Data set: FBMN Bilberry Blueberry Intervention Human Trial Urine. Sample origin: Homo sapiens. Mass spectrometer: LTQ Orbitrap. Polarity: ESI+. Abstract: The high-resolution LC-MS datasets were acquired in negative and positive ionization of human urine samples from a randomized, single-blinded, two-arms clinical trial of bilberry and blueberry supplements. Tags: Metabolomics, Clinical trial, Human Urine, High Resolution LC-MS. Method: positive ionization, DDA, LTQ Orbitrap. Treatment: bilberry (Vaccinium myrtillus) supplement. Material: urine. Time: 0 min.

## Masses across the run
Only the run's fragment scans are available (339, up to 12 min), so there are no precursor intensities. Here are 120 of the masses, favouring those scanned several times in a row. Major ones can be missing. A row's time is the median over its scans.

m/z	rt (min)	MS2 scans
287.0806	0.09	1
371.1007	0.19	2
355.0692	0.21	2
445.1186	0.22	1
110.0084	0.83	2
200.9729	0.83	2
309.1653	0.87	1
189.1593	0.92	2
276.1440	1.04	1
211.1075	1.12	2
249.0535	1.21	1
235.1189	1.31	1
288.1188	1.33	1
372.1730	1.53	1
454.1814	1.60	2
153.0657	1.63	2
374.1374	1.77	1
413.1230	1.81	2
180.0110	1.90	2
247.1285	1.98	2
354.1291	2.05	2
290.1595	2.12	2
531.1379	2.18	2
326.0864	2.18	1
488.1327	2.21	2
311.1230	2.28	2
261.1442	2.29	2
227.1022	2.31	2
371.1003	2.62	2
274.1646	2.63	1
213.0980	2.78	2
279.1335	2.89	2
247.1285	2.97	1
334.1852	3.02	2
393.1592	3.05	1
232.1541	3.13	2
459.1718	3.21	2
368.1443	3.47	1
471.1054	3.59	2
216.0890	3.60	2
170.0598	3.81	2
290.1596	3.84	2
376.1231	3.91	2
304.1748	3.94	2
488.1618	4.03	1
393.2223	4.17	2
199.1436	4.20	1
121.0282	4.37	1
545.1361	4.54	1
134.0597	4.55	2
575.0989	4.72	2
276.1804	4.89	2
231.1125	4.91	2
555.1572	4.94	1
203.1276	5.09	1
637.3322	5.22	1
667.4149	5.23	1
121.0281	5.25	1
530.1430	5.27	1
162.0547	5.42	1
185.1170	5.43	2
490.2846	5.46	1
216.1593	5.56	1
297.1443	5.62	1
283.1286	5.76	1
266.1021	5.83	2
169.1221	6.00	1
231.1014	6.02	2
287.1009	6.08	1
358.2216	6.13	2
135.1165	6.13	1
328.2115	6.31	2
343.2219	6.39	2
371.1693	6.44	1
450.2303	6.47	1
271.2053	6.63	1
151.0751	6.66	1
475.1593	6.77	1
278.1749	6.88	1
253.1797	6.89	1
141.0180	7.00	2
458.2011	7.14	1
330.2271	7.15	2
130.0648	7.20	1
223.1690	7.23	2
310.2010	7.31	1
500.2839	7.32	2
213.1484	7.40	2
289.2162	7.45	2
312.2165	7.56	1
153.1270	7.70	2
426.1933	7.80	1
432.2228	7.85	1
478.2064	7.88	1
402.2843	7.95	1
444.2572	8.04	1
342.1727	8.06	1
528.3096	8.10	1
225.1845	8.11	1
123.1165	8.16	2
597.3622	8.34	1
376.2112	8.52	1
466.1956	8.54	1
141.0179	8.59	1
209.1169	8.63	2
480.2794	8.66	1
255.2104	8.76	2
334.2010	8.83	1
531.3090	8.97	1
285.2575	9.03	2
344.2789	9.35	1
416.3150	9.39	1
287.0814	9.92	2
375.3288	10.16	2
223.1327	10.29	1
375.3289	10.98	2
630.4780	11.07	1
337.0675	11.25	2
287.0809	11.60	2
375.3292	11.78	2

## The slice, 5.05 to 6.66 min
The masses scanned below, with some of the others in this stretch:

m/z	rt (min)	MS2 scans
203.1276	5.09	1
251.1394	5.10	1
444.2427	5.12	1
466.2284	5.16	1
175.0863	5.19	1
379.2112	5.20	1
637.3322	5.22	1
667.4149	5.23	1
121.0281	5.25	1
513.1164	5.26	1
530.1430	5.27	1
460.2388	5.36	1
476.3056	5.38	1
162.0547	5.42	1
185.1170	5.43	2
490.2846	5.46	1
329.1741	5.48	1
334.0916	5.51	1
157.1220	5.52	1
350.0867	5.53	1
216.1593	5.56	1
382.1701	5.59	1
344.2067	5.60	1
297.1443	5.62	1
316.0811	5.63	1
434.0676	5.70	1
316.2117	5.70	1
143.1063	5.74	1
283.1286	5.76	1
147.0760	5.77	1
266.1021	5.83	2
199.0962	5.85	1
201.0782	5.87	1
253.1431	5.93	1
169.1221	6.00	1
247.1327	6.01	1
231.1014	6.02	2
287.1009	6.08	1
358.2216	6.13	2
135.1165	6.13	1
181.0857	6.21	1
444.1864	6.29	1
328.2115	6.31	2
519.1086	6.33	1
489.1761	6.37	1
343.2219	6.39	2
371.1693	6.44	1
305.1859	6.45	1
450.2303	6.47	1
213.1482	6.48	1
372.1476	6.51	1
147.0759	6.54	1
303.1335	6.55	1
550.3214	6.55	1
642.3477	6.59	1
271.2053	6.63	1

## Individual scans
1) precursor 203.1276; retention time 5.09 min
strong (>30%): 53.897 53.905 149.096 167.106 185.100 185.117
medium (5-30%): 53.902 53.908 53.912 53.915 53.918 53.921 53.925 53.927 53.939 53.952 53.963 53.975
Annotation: Ion formula C10H19O4+; adduct and structure open. Some main peaks are unassigned, so the spectrum may be mixed.

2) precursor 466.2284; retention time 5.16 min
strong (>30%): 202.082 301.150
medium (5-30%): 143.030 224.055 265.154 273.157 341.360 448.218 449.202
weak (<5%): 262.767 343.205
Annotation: Likely formula C21H31N5O7 ([M+H]+, ion C21H32N5O7+).
Peaks:
449.202 = C21H29N4O7+ (loss of NH3)
448.218 = C21H30N5O6+ (loss of H2O)
301.150 = C12H21N4O5+
265.154 = C14H21N2O3+
202.082 = C7H12N3O4+

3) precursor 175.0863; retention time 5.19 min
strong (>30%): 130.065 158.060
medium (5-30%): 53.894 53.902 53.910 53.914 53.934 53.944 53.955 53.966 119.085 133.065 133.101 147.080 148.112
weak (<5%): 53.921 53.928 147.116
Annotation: Likely formula C10H10N2O ([M+H]+, ion C10H11N2O+).
Structure candidates for C10H10N2O [M+H]+, most likely first:
indole-3-acetamide, NC(=O)Cc1c[nH]c2ccccc12 (0.26)
not listed (0.74)
Peaks:
158.060 = C10H8NO+ (loss of NH3)
133.065 = C9H9O+ (loss of CH2N2)
130.065 = C9H8N+ (loss of CH3NO)
119.085 = C9H11+ (loss of CN2O)

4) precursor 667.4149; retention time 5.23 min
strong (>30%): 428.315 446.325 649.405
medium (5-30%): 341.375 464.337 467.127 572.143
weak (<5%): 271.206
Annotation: Precursor loses H2O to 649.405.

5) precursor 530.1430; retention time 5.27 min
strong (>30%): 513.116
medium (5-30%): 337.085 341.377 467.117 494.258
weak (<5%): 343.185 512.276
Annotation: Precursor loses NH3 to 513.116. Tentative formulas, best first: C21H28N3O11S+ 0.79. If C21H28N3O11S+: fragments: 513.116 C21H25N2O11S+, 337.085 C15H17N2O5S+.

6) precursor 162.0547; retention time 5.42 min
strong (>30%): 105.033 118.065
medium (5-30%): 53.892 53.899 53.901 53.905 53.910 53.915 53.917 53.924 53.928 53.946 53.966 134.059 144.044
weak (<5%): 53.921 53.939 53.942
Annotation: Likely formula C9H7NO2 ([M+H]+, ion C9H8NO2+).
Peaks:
144.044 = C9H6NO+ (loss of H2O)
134.059 = C8H8NO+ (loss of CO)
118.065 = C8H8N+ (loss of CO2)
105.033 = C7H5O+ (loss of C2H3NO)

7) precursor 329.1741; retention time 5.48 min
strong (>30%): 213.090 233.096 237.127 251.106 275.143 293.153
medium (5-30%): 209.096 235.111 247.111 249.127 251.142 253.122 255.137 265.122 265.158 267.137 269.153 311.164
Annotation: Ion formula C20H25O4+; adduct and structure open.
Peaks:
311.164 = C20H23O3+ (loss of H2O)
293.153 = C20H21O2+ (loss of 2 H2O)
275.143 = C20H19O+ (loss of 3 H2O)
269.153 = C18H21O2+ (loss of C2H4O2)
267.137 = C18H19O2+ (loss of C2H6O2)
265.158 = C19H21O+ (loss of CH2O2 + H2O)
265.122 = C18H17O2+
255.137 = C17H19O2+ (loss of C3H6O2)
253.122 = C17H17O2+ (loss of C3H8O2)
251.142 = C18H19O+ (loss of C2H6O3)
251.106 = C17H15O2+
249.127 = C18H17O+
247.111 = C18H15O+
237.127 = C17H17O+ (loss of C3H8O3)
235.111 = C17H15O+
233.096 = C17H13O+
213.090 = C14H13O2+
209.096 = C15H13O+

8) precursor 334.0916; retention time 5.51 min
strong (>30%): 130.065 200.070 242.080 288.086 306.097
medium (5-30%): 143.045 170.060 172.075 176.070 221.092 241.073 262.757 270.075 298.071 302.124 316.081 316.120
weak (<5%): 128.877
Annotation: Ion formula C16H16NO7+; adduct and structure open.
Peaks:
316.081 = C16H14NO6+ (loss of H2O)
306.097 = C15H16NO6+ (loss of CO)
298.071 = C16H12NO5+ (loss of 2 H2O)
288.086 = C15H14NO5+ (loss of CH2O2)
270.075 = C15H12NO4+ (loss of CH2O2 + H2O)
242.080 = C14H12NO3+ (loss of C2H4O4)
200.070 = C12H10NO2+
176.070 = C10H10NO2+
172.075 = C11H10NO+
170.060 = C11H8NO+
130.065 = C9H8N+

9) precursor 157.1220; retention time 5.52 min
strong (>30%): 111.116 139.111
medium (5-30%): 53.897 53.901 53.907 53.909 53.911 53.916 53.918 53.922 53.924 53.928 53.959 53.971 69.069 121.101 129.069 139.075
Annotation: Ion formula C9H17O2+; adduct and structure open.
Structure candidates for C9H16O2 [M+H]+, most likely first:
Delta-nonalactone, CCCCC1CCCC(=O)O1 (0.24)
not listed (0.76)
Peaks:
139.111 = C9H15O+ (loss of H2O)
121.101 = C9H13+ (loss of 2 H2O)
111.116 = C8H15+ (loss of CH2O2)
69.069 = C5H9+ (loss of C4H8O2)

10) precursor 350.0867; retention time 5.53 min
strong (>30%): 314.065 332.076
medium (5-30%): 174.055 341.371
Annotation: Likely formula C16H15NO8 ([M+H]+, ion C16H16NO8+).
Structure candidates for C16H15NO8 [M+H]+, most likely first:
O=CC(O)C(O)C(O)C(O)C(=O)OC(=O)c1ccc2ccccc2n1 (in silico) (0.10)
not listed (0.90)
Peaks:
332.076 = C16H14NO7+ (loss of H2O)
314.065 = C16H12NO6+ (loss of 2 H2O)
174.055 = C10H8NO2+

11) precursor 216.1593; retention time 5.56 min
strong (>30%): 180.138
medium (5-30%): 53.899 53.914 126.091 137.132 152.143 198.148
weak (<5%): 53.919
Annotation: Ion formula C11H22NO3+; adduct and structure open.
Peaks:
198.148 = C11H20NO2+ (loss of H2O)
180.138 = C11H18NO+ (loss of 2 H2O)
152.143 = C10H18N+ (loss of CH2O2 + H2O)
137.132 = C10H17+ (loss of CH5NO3)
126.091 = C7H12NO+ (loss of C4H10O2)

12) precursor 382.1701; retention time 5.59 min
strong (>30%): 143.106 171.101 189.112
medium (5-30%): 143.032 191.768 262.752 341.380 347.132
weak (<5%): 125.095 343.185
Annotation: Likely formula C15H24O10 ([M+NH4]+, ion C15H28NO10+).
Peaks:
347.132 = C15H23O9+ (loss of H2O + NH3)
189.112 = C9H17O4+
171.101 = C9H15O3+
143.106 = C8H15O2+
125.095 = C8H13O+

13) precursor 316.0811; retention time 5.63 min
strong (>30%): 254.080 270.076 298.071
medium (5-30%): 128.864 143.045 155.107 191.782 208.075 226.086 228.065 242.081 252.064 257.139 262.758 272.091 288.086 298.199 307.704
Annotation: Likely formula C16H13NO6 ([M+H]+, ion C16H14NO6+).
Peaks:
298.071 = C16H12NO5+ (loss of H2O)
288.086 = C15H14NO5+ (loss of CO)
272.091 = C15H14NO4+ (loss of CO2)
270.076 = C15H12NO4+ (loss of CH2O2)
254.080 = C15H12NO3+ (loss of CH2O3)
252.064 = C15H10NO3+ (loss of CH2O2 + H2O)
242.081 = C14H12NO3+ (loss of C2H2O3)
228.065 = C13H10NO3+ (loss of C3H4O3)
226.086 = C14H12NO2+ (loss of C2H2O4)
208.075 = C14H10NO+

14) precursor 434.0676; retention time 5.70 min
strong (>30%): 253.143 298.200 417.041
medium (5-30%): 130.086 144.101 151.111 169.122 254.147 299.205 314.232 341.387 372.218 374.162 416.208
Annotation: Precursor loses NH3 to 417.041.

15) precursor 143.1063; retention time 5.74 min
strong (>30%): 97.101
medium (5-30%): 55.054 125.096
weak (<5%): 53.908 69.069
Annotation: Likely formula C8H14O2 ([M+H]+, ion C8H15O2+).
Structure candidates for C8H14O2 [M+H]+, most likely first:
CCCC1CCCC(=O)O1 (0.10)
3,4,6-trimethyloxan-2-one, CC1CC(C)C(C)C(=O)O1 (0.06)
6-ethyl-6-methyloxan-2-one, CCC1(C)CCCC(=O)O1 (0.04)
not listed (0.80)
Peaks:
125.096 = C8H13O+ (loss of H2O)
97.101 = C7H13+ (loss of CH2O2)
69.069 = C5H9+ (loss of C3H6O2)
55.054 = C4H7+ (loss of C4H8O2)

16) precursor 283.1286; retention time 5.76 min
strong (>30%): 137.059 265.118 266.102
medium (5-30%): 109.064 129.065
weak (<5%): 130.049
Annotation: Likely formula C13H18N2O5 ([M+H]+, ion C13H19N2O5+).
Peaks:
266.102 = C13H16NO5+ (loss of NH3)
265.118 = C13H17N2O4+ (loss of H2O)
137.059 = C8H9O2+
130.049 = C5H8NO3+
129.065 = C5H9N2O2+
109.064 = C7H9O+

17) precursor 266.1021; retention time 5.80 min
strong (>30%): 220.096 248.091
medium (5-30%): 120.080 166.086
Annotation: Comes out with scan 16, and the two masses fit one molecule, C13H18N2O5, as [M+H]+ there and [M+H-NH3]+ here. So this ion is probably C13H16NO5+.
Peaks:
248.091 = C13H14NO4+ (loss of H2O)
220.096 = C12H14NO3+ (loss of CH2O2)
166.086 = C9H12NO2+
120.080 = C8H10N+

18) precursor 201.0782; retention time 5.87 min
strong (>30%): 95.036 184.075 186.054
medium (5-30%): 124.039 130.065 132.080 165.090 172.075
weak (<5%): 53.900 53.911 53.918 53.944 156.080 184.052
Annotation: Tentative formulas, best first: C9H14ClN2O+ 0.09.

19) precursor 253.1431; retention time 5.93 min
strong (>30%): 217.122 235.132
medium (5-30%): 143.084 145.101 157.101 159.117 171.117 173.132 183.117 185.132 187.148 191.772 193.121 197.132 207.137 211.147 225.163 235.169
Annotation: Likely formula C14H20O4 ([M+H]+, ion C14H21O4+).
Peaks:
235.132 = C14H19O3+ (loss of H2O)
217.122 = C14H17O2+ (loss of 2 H2O)
207.137 = C13H19O2+ (loss of CH2O2)
193.121 = C12H17O2+ (loss of C2H4O2)
173.132 = C13H17+ (loss of CH4O4)
171.117 = C13H15+
159.117 = C12H15+ (loss of C2H6O4)
157.101 = C12H13+
145.101 = C11H13+
143.084 = C11H11+

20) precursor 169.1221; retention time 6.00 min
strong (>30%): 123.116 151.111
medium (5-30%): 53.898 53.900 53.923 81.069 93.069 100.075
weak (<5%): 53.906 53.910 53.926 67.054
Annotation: Likely formula C10H16O2 ([M+H]+, ion C10H17O2+).
Structure candidates for C10H16O2 [M+H]+, most likely first:
Geranic acid, CC(C)=CCCC(C)=CC(=O)O (0.25)
CC1COC(=O)C2C(C)CCC12 (0.06)
Jasmine lactone, CCC=CCC1CCCC(=O)O1 (0.03)
not listed (0.66)
Peaks:
151.111 = C10H15O+ (loss of H2O)
123.116 = C9H15+ (loss of CH2O2)
93.069 = C7H9+ (loss of C3H8O2)
81.069 = C6H9+ (loss of C4H8O2)
67.054 = C5H7+

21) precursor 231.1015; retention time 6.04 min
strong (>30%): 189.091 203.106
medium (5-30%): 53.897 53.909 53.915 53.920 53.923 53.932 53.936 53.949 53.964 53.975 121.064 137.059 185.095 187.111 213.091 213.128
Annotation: Ion formula C14H15O3+; adduct and structure open.
Peaks:
213.091 = C14H13O2+ (loss of H2O)
203.106 = C13H15O2+ (loss of CO)
189.091 = C12H13O2+ (loss of C2H2O)
187.111 = C13H15O+ (loss of CO2)
185.095 = C13H13O+ (loss of CH2O2)
137.059 = C8H9O2+ (loss of C6H6O)
121.064 = C8H9O+

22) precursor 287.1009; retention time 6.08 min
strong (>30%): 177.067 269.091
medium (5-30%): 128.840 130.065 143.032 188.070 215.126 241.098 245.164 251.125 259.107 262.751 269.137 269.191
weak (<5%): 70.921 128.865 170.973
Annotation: Not annotated.

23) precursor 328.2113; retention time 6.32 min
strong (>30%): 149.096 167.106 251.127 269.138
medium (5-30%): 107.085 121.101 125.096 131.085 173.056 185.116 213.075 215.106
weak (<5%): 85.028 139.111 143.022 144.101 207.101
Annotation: Ion formula C17H30NO5+; adduct and structure open.
Peaks:
269.138 = C14H21O5+ (loss of C3H9N)
251.127 = C14H19O4+
215.106 = C14H15O2+
213.075 = C10H13O5+
185.116 = C10H17O3+
167.106 = C10H15O2+
149.096 = C10H13O+
144.101 = C7H14NO2+
139.111 = C9H15O+
131.085 = C10H11+
125.096 = C8H13O+
121.101 = C9H13+
107.085 = C8H11+
85.028 = C4H5O2+

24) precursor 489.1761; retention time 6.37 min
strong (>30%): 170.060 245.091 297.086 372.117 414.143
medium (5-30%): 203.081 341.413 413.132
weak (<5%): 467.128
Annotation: Ion formula C26H25N4O6+; adduct and structure open. Class: Carboxylic acids and derivatives.
Peaks:
414.143 = C24H20N3O4+ (loss of C2H5NO2)
372.117 = C18H18N3O6+
297.086 = C16H13N2O4+
245.091 = C13H13N2O3+
203.081 = C11H11N2O2+
170.060 = C11H8NO+

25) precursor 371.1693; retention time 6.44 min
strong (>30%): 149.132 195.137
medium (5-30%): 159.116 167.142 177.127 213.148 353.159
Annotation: Ion formula C18H27O8+; adduct and structure open.
Peaks:
353.159 = C18H25O7+ (loss of H2O)
213.148 = C12H21O3+
195.137 = C12H19O2+
177.127 = C12H17O+
167.142 = C11H19O+
159.116 = C12H15+
149.132 = C11H17+

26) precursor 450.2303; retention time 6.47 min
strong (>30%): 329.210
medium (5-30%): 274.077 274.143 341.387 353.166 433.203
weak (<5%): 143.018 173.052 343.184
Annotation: Ion formula probably C24H36NO5S+.
Peaks:
433.203 = C24H33O5S+ (loss of NH3)
329.210 = C21H29O3+
274.143 = C16H20NO3+

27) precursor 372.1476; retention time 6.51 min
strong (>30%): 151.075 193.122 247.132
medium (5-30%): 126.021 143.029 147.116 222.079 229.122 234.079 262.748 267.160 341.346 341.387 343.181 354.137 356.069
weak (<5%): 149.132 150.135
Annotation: Likely formula C17H25NO6S ([M+H]+, ion C17H26NO6S+).
Structure candidates for C17H25NO6S [M+H]+, most likely first:
Cc1c(O)cc2c(c1C)OC(C)(CCC(=O)NCCS(=O)(=O)O)CC2 (in silico) (0.21)
not listed (0.79)
Peaks:
354.137 = C17H24NO5S+ (loss of H2O)
247.132 = C15H19O3+
234.079 = C9H16NO4S+
229.122 = C15H17O2+
222.079 = C8H16NO4S+
193.122 = C12H17O2+
151.075 = C9H11O2+
149.132 = C11H17+
147.116 = C11H15+
126.021 = C2H8NO3S+

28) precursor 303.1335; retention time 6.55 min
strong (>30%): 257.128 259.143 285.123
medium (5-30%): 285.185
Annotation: Likely formula C16H18N2O4 ([M+H]+, ion C16H19N2O4+).
Structure candidates for C16H18N2O4 [M+H]+, most likely first:
C=CC1=C(C)C(=CC2=C(C)C(CCC(=O)O)C(=O)N2)NC1=O (0.10)
CCC1=C(C)C(=O)NC1=CC1=NC(=O)C(CCC(=O)O)=C1C (in silico) (0.07)
not listed (0.83)
Peaks:
285.123 = C16H17N2O3+ (loss of H2O)
259.143 = C15H19N2O2+ (loss of CO2)
257.128 = C15H17N2O2+ (loss of CH2O2)

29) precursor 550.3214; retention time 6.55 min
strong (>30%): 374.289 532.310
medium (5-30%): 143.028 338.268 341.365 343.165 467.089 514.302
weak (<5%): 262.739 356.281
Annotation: Ion formula probably C26H48NO11+.
Peaks:
532.310 = C26H46NO10+ (loss of H2O)
374.289 = C20H40NO5+
338.268 = C20H36NO3+

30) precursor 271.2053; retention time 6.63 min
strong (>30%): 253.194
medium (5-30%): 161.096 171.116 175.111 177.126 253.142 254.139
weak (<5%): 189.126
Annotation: Ion formula C19H27O+; adduct and structure open.
Peaks:
253.194 = C19H25+ (loss of H2O)
189.126 = C13H17O+ (loss of C6H10)
177.126 = C12H17O+ (loss of C7H10)
175.111 = C12H15O+ (loss of C7H12)
171.116 = C13H15+
161.096 = C11H13O+

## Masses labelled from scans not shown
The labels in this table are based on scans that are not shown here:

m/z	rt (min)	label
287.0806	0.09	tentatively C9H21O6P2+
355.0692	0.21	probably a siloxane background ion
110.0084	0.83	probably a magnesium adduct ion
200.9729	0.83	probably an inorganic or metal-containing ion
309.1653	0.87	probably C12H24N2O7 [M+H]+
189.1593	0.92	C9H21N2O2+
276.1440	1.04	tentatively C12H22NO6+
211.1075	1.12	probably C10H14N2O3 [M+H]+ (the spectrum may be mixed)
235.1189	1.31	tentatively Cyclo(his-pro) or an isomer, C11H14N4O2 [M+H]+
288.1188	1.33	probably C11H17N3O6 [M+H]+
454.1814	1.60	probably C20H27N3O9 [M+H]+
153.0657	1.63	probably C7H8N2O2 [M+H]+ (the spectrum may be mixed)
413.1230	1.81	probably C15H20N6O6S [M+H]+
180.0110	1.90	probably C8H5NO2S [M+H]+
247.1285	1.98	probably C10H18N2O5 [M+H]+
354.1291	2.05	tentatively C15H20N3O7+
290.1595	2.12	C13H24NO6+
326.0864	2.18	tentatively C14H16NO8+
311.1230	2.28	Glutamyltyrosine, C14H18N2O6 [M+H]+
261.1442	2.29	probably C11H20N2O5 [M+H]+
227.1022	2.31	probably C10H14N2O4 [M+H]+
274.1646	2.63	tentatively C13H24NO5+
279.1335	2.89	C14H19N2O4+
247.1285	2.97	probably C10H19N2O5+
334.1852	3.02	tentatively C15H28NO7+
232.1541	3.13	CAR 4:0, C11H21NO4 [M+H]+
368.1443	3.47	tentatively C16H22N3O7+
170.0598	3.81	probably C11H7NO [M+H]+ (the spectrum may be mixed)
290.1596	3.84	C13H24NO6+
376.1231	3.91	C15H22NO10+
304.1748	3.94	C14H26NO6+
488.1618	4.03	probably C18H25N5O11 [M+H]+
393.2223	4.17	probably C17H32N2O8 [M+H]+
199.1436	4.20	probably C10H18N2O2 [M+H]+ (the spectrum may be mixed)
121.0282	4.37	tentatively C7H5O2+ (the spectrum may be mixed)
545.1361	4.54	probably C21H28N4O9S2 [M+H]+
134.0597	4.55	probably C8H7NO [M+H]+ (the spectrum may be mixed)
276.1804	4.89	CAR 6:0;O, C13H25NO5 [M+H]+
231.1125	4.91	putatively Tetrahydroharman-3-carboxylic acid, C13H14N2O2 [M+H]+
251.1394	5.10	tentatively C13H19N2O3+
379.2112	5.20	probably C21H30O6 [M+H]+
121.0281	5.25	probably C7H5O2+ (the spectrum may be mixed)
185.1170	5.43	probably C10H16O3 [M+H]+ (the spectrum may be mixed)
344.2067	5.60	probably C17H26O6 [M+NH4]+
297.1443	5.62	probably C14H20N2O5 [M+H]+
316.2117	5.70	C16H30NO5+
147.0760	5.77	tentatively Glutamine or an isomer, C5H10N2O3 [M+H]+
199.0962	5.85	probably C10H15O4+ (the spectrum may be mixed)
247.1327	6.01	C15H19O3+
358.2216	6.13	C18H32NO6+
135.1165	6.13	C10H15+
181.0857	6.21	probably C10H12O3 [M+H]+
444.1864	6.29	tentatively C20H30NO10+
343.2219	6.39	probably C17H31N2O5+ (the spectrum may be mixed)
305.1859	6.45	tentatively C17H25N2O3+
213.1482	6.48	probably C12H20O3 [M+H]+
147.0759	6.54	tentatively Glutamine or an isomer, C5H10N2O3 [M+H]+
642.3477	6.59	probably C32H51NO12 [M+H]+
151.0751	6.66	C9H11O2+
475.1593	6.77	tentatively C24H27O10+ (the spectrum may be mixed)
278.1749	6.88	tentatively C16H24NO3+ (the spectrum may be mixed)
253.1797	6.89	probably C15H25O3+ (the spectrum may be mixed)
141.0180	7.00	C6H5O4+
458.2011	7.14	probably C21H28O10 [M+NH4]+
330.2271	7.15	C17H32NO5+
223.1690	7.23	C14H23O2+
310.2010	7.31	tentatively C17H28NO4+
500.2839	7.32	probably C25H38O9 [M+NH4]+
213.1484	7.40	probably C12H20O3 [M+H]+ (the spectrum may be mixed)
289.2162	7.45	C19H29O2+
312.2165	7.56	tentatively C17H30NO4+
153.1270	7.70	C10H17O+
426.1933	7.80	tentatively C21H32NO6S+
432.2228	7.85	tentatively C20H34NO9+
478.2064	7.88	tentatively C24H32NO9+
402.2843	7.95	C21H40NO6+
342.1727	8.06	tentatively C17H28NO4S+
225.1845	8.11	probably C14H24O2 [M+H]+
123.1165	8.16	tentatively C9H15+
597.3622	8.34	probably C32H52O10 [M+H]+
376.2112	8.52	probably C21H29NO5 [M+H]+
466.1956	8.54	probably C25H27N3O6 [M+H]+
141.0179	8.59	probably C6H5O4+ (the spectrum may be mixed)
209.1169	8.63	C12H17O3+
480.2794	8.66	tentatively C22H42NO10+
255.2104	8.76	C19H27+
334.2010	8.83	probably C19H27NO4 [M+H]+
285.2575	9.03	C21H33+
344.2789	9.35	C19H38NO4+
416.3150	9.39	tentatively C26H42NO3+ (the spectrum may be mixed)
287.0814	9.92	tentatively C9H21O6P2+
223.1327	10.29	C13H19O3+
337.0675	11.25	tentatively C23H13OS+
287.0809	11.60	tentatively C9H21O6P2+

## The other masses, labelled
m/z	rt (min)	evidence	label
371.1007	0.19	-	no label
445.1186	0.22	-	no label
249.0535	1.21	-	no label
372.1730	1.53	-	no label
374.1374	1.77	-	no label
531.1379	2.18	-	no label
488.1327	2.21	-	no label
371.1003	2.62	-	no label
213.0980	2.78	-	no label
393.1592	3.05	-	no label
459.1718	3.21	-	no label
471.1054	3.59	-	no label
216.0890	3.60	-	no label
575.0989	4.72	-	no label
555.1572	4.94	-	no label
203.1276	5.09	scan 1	probably C10H19O4+ (the spectrum may be mixed)
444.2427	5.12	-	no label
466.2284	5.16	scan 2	probably C21H31N5O7 [M+H]+
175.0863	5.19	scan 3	probably C10H10N2O [M+H]+
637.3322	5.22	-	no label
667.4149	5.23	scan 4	no label
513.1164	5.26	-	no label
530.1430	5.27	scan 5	no label
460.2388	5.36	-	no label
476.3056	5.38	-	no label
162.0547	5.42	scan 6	probably C9H7NO2 [M+H]+
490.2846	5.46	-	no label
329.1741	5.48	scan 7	C20H25O4+
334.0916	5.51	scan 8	C16H16NO7+
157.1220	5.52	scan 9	C9H17O2+
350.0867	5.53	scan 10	probably C16H15NO8 [M+H]+
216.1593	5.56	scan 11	C11H22NO3+
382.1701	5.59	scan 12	probably C15H24O10 [M+NH4]+
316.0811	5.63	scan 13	probably C16H13NO6 [M+H]+
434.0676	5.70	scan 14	no label
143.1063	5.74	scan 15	probably C8H14O2 [M+H]+
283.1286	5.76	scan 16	probably C13H18N2O5 [M+H]+
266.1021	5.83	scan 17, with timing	probably [M+H-NH3]+ of the molecule that gives 283.1286 (C13H18N2O5)
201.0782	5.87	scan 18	no label
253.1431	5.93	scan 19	probably C14H20O4 [M+H]+
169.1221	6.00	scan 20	probably C10H16O2 [M+H]+
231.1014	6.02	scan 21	C14H15O3+
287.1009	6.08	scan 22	no label
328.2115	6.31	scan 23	C17H30NO5+
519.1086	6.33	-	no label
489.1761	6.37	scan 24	C26H25N4O6+
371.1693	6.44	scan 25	C18H27O8+
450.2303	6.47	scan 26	tentatively C24H36NO5S+
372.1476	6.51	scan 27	probably C17H25NO6S [M+H]+
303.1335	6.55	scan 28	probably C16H18N2O4 [M+H]+
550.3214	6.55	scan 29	tentatively C26H48NO11+
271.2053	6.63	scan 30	C19H27O+
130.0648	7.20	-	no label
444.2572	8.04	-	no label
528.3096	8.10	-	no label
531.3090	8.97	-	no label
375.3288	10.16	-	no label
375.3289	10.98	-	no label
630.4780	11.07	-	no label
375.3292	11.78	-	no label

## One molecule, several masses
- At 5.76 min, 2 masses probably come from one molecule, C13H18N2O5: 283.1286 [M+H]+ and 266.1021 [M+H-NH3]+.